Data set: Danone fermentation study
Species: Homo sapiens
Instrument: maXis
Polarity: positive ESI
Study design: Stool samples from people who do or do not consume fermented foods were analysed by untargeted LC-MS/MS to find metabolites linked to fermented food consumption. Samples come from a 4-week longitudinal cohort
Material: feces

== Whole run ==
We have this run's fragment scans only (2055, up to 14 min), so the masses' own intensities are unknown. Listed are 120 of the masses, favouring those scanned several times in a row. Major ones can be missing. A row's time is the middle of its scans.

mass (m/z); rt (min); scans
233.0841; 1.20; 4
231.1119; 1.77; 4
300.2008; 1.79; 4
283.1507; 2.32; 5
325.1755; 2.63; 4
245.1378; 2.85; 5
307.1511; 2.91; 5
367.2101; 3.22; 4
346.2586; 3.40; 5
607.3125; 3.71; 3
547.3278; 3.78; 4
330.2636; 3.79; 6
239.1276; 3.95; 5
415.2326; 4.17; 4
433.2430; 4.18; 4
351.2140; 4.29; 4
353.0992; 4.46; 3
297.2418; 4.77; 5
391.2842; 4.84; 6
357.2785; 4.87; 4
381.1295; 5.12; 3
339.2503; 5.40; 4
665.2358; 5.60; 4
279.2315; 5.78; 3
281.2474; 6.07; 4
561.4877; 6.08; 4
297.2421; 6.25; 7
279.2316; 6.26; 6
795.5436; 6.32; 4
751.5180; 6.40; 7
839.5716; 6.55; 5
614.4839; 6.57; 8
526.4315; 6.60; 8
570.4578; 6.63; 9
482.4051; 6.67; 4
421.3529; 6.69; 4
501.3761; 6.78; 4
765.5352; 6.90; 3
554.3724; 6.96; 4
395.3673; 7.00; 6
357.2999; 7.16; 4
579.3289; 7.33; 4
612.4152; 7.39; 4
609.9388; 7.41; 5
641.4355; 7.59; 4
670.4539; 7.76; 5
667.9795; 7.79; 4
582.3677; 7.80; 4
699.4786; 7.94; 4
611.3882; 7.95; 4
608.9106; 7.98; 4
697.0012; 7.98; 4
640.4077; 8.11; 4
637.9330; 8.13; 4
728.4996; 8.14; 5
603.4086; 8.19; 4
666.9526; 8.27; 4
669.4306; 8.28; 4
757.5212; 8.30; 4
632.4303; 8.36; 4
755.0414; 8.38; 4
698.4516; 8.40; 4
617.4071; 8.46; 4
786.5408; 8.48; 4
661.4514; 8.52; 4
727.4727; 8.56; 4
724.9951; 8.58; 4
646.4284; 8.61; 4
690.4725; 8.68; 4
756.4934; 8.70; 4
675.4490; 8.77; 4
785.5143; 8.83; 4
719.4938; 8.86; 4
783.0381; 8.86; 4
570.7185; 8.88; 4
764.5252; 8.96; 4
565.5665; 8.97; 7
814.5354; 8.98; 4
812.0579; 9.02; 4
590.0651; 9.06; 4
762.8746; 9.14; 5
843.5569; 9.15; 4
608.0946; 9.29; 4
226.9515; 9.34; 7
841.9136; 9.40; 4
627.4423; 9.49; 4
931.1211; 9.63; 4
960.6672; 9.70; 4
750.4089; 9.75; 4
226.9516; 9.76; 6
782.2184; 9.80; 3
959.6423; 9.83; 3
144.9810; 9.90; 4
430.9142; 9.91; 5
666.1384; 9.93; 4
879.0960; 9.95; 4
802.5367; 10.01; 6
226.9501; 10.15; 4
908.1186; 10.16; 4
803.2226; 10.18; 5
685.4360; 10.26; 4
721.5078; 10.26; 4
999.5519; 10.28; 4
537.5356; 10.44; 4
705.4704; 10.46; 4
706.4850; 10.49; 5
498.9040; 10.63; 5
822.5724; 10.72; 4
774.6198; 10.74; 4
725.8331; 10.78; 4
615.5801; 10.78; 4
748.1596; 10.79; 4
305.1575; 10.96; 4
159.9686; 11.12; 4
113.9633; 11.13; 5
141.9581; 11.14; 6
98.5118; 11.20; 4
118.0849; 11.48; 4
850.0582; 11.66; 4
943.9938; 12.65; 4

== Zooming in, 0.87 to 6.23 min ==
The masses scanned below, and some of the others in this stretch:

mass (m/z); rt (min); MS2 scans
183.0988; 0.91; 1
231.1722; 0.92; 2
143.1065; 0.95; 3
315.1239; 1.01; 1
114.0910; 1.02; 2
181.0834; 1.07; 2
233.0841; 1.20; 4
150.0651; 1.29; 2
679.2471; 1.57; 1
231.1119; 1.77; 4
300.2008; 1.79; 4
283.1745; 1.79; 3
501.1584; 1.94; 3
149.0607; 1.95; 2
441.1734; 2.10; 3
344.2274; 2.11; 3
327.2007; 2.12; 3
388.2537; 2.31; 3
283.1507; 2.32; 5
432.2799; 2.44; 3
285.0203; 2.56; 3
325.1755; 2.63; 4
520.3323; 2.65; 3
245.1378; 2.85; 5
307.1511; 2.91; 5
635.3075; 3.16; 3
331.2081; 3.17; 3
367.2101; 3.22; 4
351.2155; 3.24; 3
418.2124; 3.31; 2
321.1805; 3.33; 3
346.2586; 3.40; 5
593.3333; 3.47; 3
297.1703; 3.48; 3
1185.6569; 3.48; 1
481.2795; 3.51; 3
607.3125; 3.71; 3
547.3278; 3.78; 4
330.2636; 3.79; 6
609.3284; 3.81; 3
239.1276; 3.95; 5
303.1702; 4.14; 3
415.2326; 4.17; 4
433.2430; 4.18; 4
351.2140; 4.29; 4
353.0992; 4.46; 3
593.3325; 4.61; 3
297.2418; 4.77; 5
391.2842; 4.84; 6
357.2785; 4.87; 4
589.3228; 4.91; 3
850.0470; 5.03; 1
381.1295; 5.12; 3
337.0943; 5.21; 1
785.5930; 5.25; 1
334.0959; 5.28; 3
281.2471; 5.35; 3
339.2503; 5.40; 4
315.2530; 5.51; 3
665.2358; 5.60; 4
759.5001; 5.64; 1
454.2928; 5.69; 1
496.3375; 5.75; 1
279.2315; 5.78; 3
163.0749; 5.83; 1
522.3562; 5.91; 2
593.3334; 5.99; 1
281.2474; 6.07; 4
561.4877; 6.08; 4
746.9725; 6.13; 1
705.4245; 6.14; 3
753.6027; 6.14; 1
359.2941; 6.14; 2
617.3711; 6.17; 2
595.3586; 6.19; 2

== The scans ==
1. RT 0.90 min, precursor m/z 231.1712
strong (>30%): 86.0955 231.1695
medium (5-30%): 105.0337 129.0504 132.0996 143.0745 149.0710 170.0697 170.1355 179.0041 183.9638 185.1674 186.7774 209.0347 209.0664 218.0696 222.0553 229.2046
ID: Composition C11H23N2O3+; not identified further. A better scan would help confirm this. Some main peaks are unassigned, so the spectrum may be mixed.

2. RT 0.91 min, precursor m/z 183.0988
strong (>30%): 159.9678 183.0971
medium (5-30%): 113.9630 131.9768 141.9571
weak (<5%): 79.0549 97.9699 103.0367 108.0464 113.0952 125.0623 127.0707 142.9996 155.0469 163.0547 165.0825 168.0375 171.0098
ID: Reads as inorganic or metal-containing ion. (p = 0.80)

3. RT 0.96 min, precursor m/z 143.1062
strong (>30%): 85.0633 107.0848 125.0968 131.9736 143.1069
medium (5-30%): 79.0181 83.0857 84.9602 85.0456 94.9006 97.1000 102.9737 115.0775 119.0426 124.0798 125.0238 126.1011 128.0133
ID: Composition C8H15O2+; not identified further. A better scan would help confirm this.

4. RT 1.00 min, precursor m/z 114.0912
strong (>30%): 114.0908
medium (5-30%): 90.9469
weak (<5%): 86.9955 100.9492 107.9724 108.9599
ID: Composition C6H12NO+; not identified further.

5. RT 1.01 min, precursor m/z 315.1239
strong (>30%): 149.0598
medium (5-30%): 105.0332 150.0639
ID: Tentatively Diethylene glycol dibenzoate, O=C(OCCOCCOC(=O)c1ccccc1)c1ccccc1 (C18H18O5, [M+H]+). (p = 0.62).
Peak formulas, by exact mass:
  m/z 149.0598 C9H9O2+
  m/z 105.0332 C7H5O+
Possible structures for C18H18O5 [M+H]+ (probability):
  62% Diethylene glycol dibenzoate, O=C(OCCOCCOC(=O)c1ccccc1)c1ccccc1
  38% other

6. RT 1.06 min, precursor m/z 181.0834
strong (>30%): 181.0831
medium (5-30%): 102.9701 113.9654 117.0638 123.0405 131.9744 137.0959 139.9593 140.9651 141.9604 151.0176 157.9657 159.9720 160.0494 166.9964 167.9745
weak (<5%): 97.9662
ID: Reads as inorganic or metal-containing ion. A better scan would help confirm this. (p = 0.78)

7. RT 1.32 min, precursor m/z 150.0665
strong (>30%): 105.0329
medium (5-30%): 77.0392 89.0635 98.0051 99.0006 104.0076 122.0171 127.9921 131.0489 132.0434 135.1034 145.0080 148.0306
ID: Best ion formula, uncertain: C7H8N3O+. A better scan would help confirm this.

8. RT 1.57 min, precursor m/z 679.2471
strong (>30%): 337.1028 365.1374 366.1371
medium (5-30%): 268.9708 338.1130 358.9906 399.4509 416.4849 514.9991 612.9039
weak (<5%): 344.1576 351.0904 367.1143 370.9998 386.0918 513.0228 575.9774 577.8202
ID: Best ion formula, uncertain: C35H35N8O5S+. A better scan would help confirm this. (p = 0.57).
Possible structures for C35H34N8O5S [M+H]+ (probability):
  17% [C-]#[N+]C(=Cc1cc2c(s1)-c1ccc(N(C)CCOC(=O)NCc3ccc(COc4nc(N)nc5nc[nH]c45)cc3)cc1C2(C)C)C(=O)OC
  6% COC(=O)C(C#N)=Cc1cc2c(s1)-c1ccc(N(C)CCOC(=O)NCc3ccc(COc4nc(N)nc5nc[nH]c45)cc3)cc1C2(C)C
  77% other

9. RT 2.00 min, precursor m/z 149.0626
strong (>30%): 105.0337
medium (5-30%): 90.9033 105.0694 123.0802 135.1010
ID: No formula scored well. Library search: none.

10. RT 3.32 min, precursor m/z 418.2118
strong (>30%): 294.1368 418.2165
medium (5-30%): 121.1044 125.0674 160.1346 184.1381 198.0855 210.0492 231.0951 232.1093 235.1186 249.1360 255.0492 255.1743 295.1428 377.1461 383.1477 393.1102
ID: Best ion formula, uncertain: C25H28N3O3+. (p = 0.55).
Peak formulas, by exact mass:
  m/z 418.2165 C25H28N3O3+ (precursor)
  m/z 294.1368 C18H18N2O2+•
  m/z 255.1743 C18H23O+
  m/z 249.1360 C14H19NO3+•
  m/z 235.1186 C13H17NO3+•
  m/z 232.1093 C14H16O3+•

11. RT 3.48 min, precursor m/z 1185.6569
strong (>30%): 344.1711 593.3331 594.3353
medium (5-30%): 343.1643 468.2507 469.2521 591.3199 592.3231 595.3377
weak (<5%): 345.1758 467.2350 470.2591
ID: Composition C66H89N8O12+; not identified further. Another ion of the same compound would help confirm this. Some main peaks are unassigned, so the spectrum may be mixed.

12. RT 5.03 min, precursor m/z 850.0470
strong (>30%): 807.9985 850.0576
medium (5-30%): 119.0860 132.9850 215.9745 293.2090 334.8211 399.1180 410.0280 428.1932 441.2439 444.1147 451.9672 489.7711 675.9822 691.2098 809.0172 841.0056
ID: Neutral losses: C3H6 to 807.9985. Low-mass fragments fit 119.0860 C9H11+. No formula scored well. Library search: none.

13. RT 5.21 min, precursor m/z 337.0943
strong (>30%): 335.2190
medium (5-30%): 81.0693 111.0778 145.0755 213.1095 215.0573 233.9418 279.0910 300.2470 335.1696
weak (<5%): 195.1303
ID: Low-mass fragments fit 145.0755 C9H9N2+, 81.0693 C6H9+. No formula scored well. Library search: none.

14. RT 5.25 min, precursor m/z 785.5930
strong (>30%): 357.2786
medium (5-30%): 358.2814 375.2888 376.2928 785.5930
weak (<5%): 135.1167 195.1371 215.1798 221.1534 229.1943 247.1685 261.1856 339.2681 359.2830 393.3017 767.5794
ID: Composition C48H81O8+; not identified further. (p = 1.00). Likely class: Steroids and steroid derivatives.
Peak formulas, by exact mass:
  m/z 785.5930 C48H81O8+ (precursor)
  m/z 375.2888 C24H39O3+
  m/z 357.2786 C24H37O2+
  m/z 339.2681 C24H35O+

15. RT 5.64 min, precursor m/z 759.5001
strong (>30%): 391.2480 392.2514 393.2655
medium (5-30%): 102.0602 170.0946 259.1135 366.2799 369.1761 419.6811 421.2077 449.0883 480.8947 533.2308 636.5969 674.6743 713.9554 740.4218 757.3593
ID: Best ion formula, uncertain: C42H72NaO10+. (p = 0.55).
Peak formulas, by exact mass:
  m/z 421.2077 C19H33O10+
  m/z 391.2480 C23H35O5+
  m/z 369.1761 C15H29O10+
  m/z 259.1135 C10H20NaO6+

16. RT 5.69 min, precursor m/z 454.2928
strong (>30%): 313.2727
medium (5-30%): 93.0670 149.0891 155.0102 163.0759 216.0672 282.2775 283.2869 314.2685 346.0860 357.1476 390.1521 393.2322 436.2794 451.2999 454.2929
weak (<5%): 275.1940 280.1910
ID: Level 3: LPE 16:0 | C21H44NO7P | [M+H]+. The spectrum gives chain length, not branching or attachment site.
Peak formulas, by exact mass:
  m/z 454.2929 C21H45NO7P+ (precursor)
  m/z 436.2794 C21H43NO6P+
  m/z 314.2685 C18H36NO3+
  m/z 313.2727 C19H37O3+
  m/z 282.2775 C18H36NO+
  m/z 163.0759 C10H11O2+
  m/z 155.0102 C3H8O5P+

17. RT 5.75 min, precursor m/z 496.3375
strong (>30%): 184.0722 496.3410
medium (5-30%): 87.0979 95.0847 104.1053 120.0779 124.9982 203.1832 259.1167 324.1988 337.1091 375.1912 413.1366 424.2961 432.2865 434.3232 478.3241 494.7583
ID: LPC 16:0, C24H50NO7P, [M+H]+; lysophosphatidylcholine by its class-specific fragments.
Peak formulas, by exact mass:
  m/z 496.3410 C24H51NO7P+ (precursor)
  m/z 432.2865 C22H43NO5P+
  m/z 424.2961 C24H43NO3P+
  m/z 184.0722 C5H15NO4P+
  m/z 95.0847 C7H11+

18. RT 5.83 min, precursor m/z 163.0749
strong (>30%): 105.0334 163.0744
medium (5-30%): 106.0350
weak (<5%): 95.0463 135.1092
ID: Composition C10H11O2+; not identified further. Possibly formed in the source. (p = 1.00).
Peak formulas, by exact mass:
  m/z 163.0744 C10H11O2+ (precursor)
  m/z 105.0334 C7H5O+

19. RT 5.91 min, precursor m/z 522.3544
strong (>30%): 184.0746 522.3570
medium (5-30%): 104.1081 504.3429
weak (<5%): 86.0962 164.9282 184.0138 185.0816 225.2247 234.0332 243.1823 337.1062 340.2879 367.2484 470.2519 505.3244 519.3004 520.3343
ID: Composition C26H53NO7P+; not identified further. (p = 0.99). Likely class: Glycerophospholipids.
Peak formulas, by exact mass:
  m/z 522.3570 C26H53NO7P+ (precursor)
  m/z 504.3429 C26H51NO6P+
  m/z 86.0962 C5H12N+

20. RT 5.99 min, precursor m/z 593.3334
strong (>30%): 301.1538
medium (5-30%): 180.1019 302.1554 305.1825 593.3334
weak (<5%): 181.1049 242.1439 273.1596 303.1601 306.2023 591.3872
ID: Composition C33H45N4O6+; not identified further. (p = 1.00). Likely class: Tetrapyrroles and derivatives.
Peak formulas, by exact mass:
  m/z 593.3334 C33H45N4O6+ (precursor)
  m/z 301.1538 C17H21N2O3+
  m/z 273.1596 C16H21N2O2+
  m/z 180.1019 C10H14NO2+

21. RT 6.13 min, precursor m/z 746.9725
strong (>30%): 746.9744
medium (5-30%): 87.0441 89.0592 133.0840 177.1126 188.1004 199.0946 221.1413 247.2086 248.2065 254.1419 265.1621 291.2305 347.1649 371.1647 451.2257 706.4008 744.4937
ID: Low-mass fragments fit 89.0592 C4H9O2+, 87.0441 C4H7O2+. Often a marker: 89.0592 (polyethylene glycol unit); isomers are possible. No formula scored well. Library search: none.

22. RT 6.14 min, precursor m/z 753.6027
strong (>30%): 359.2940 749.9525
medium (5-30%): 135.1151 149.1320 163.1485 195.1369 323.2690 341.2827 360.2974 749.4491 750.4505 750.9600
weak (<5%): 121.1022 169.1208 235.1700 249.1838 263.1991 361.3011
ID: Composition C48H81O6+; not identified further. (p = 1.00). Likely class: Steroids and steroid derivatives.
Peak formulas, by exact mass:
  m/z 359.2940 C24H39O2+
  m/z 341.2827 C24H37O+
  m/z 263.1991 C17H27O2+
  m/z 249.1838 C16H25O2+
  m/z 195.1369 C12H19O2+
  m/z 163.1485 C12H19+
  m/z 149.1320 C11H17+

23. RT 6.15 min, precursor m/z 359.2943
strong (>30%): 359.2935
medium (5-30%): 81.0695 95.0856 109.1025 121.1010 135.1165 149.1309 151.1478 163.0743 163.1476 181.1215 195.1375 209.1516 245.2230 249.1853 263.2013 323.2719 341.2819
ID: Tentatively Lithocholic acid, CC(CCC(=O)O)C1CCC2C3CCC4CC(O)CCC4(C)C3CCC12C (C24H40O3, [M+H-H2O]+). (p = 0.52). Likely class: Steroids and steroid derivatives.
Peak formulas, by exact mass:
  m/z 359.2935 C24H39O2+ (precursor)
  m/z 341.2819 C24H37O+
  m/z 323.2719 C24H35+
  m/z 249.1853 C16H25O2+
  m/z 195.1375 C12H19O2+
  m/z 181.1215 C11H17O2+
  m/z 163.1476 C12H19+
  m/z 163.0743 C10H11O2+
  m/z 151.1478 C11H19+
  m/z 135.1165 C10H15+
  m/z 121.1010 C9H13+
  m/z 95.0856 C7H11+
  m/z 81.0695 C6H9+
Possible structures for C24H40O3 [M+H-H2O]+ (probability):
  52% Lithocholic acid, CC(CCC(=O)O)C1CCC2C3CCC4CC(O)CCC4(C)C3CCC12C
  4% CC(CCC(=O)O)C1CCC2C3CCC4(O)CCCCC4(C)C3CCC12C
  4% CC(CCC(=O)O)C1CCC2C3CCC4CCCC(O)C4(C)C3CCC12C
  40% other

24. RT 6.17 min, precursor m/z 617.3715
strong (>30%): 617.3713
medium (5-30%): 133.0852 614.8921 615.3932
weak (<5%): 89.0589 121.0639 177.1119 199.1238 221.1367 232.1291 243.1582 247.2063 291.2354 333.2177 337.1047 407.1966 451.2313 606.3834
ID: Low-mass fragments fit 89.0589 C4H9O2+. Often a marker: 89.0589 (polyethylene glycol unit); isomers are possible. No formula scored well. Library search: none.

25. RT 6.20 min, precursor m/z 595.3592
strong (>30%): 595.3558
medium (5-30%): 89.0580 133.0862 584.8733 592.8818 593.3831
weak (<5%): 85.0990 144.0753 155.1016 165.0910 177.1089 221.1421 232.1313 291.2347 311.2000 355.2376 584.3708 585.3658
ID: Low-mass fragments fit 133.0862 C6H13O3+. Often a marker: 133.0862 (polyethylene glycol unit); isomers are possible. No formula scored well. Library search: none.

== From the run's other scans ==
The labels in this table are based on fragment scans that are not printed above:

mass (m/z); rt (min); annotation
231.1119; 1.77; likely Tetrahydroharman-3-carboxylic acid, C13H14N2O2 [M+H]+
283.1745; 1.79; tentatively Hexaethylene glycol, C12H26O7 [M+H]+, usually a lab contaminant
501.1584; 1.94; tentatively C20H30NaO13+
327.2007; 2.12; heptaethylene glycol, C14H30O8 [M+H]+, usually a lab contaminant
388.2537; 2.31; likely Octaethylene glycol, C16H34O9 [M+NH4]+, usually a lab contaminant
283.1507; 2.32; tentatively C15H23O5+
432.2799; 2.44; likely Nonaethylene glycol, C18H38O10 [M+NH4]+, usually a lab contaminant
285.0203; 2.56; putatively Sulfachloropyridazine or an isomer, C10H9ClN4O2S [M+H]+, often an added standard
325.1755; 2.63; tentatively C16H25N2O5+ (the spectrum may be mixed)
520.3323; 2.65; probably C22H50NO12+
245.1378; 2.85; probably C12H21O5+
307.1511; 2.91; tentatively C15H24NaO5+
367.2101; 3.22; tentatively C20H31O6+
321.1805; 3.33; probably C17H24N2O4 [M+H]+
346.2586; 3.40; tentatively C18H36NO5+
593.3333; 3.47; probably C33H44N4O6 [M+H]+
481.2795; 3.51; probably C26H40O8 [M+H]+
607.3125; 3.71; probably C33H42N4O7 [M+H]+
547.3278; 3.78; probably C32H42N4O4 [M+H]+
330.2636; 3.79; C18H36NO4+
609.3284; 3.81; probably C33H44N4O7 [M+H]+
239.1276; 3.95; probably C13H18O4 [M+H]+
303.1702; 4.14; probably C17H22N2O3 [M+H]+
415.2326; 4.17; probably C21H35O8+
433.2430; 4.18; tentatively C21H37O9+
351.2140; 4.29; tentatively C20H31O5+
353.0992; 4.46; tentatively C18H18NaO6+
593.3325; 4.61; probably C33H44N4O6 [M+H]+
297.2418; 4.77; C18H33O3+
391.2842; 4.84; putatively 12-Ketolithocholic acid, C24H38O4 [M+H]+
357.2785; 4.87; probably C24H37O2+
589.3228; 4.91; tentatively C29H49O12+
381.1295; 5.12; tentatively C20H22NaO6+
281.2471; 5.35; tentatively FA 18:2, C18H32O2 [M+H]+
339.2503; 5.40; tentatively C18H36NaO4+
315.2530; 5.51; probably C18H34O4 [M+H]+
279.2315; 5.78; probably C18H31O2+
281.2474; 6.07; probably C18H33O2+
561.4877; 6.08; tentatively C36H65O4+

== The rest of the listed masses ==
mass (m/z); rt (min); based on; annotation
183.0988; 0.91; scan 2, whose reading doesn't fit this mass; not assigned
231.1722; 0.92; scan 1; probably C11H23N2O3+ (the spectrum may be mixed)
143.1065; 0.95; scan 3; probably C8H15O2+
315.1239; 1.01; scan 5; tentatively Diethylene glycol dibenzoate, C18H18O5 [M+H]+, usually a lab contaminant
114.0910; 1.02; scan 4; probably C6H12NO+
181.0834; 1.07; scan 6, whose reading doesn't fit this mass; not assigned
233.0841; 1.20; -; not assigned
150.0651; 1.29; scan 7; tentatively C7H8N3O+
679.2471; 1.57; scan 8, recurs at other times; tentatively C35H35N8O5S+ (perhaps background, or a peak's tail)
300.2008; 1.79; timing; probably [M+NH4]+ of the molecule that gives 283.1745 (tentatively Hexaethylene glycol), usually a lab contaminant
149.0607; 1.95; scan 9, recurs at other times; not assigned (perhaps background, or a peak's tail)
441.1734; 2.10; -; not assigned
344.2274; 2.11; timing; probably [M+NH4]+ of the molecule that gives 327.2007 (heptaethylene glycol), usually a lab contaminant
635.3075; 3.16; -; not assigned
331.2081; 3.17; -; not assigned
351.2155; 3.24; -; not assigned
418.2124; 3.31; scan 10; tentatively C25H28N3O3+
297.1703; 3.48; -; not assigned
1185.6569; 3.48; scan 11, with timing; probably [2M+H]+ of the molecule that gives 593.3333 (C33H44N4O6)
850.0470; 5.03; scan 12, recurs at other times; not assigned (perhaps background, or a peak's tail)
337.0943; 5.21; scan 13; not assigned
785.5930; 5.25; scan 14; C48H81O8+
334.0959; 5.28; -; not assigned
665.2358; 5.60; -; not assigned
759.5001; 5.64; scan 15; tentatively C42H72NaO10+
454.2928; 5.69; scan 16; LPE 16:0, C21H44NO7P [M+H]+
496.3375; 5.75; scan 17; LPC 16:0, C24H50NO7P [M+H]+
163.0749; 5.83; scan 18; C10H11O2+
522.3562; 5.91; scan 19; C26H53NO7P+
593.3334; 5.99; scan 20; C33H45N4O6+
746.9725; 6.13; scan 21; not assigned
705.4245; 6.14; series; likely an ethoxylated polymer, in a series 44.026 Da apart in neutral mass
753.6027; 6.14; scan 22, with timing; probably [2M+H]+ of the molecule that gives 359.2941 (tentatively Lithocholic acid)
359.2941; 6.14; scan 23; tentatively Lithocholic acid, C24H40O3 [M+H-H2O]+
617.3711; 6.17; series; likely an ethoxylated polymer, in a series 44.026 Da apart in neutral mass
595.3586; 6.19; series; likely an ethoxylated polymer, in a series 44.026 Da apart in neutral mass

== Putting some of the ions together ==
- At 1.79 min, 2 masses probably come from one molecule, tentatively Hexaethylene glycol (C12H26O7), usually a lab contaminant: 283.1745 [M+H]+ and 300.2008 [M+NH4]+.
- At 2.12 min, 2 masses probably come from one molecule, heptaethylene glycol (C14H30O8), usually a lab contaminant: 327.2007 [M+H]+ and 344.2274 [M+NH4]+.
- At 3.47 min, 2 masses probably come from one molecule, C33H44N4O6: 593.3333 [M+H]+ and 1185.6569 [2M+H]+.
- At 6.14 min, 2 masses probably come from one molecule, tentatively Lithocholic acid (C24H40O3): 359.2941 [M+H-H2O]+ and 753.6027 [2M+H]+.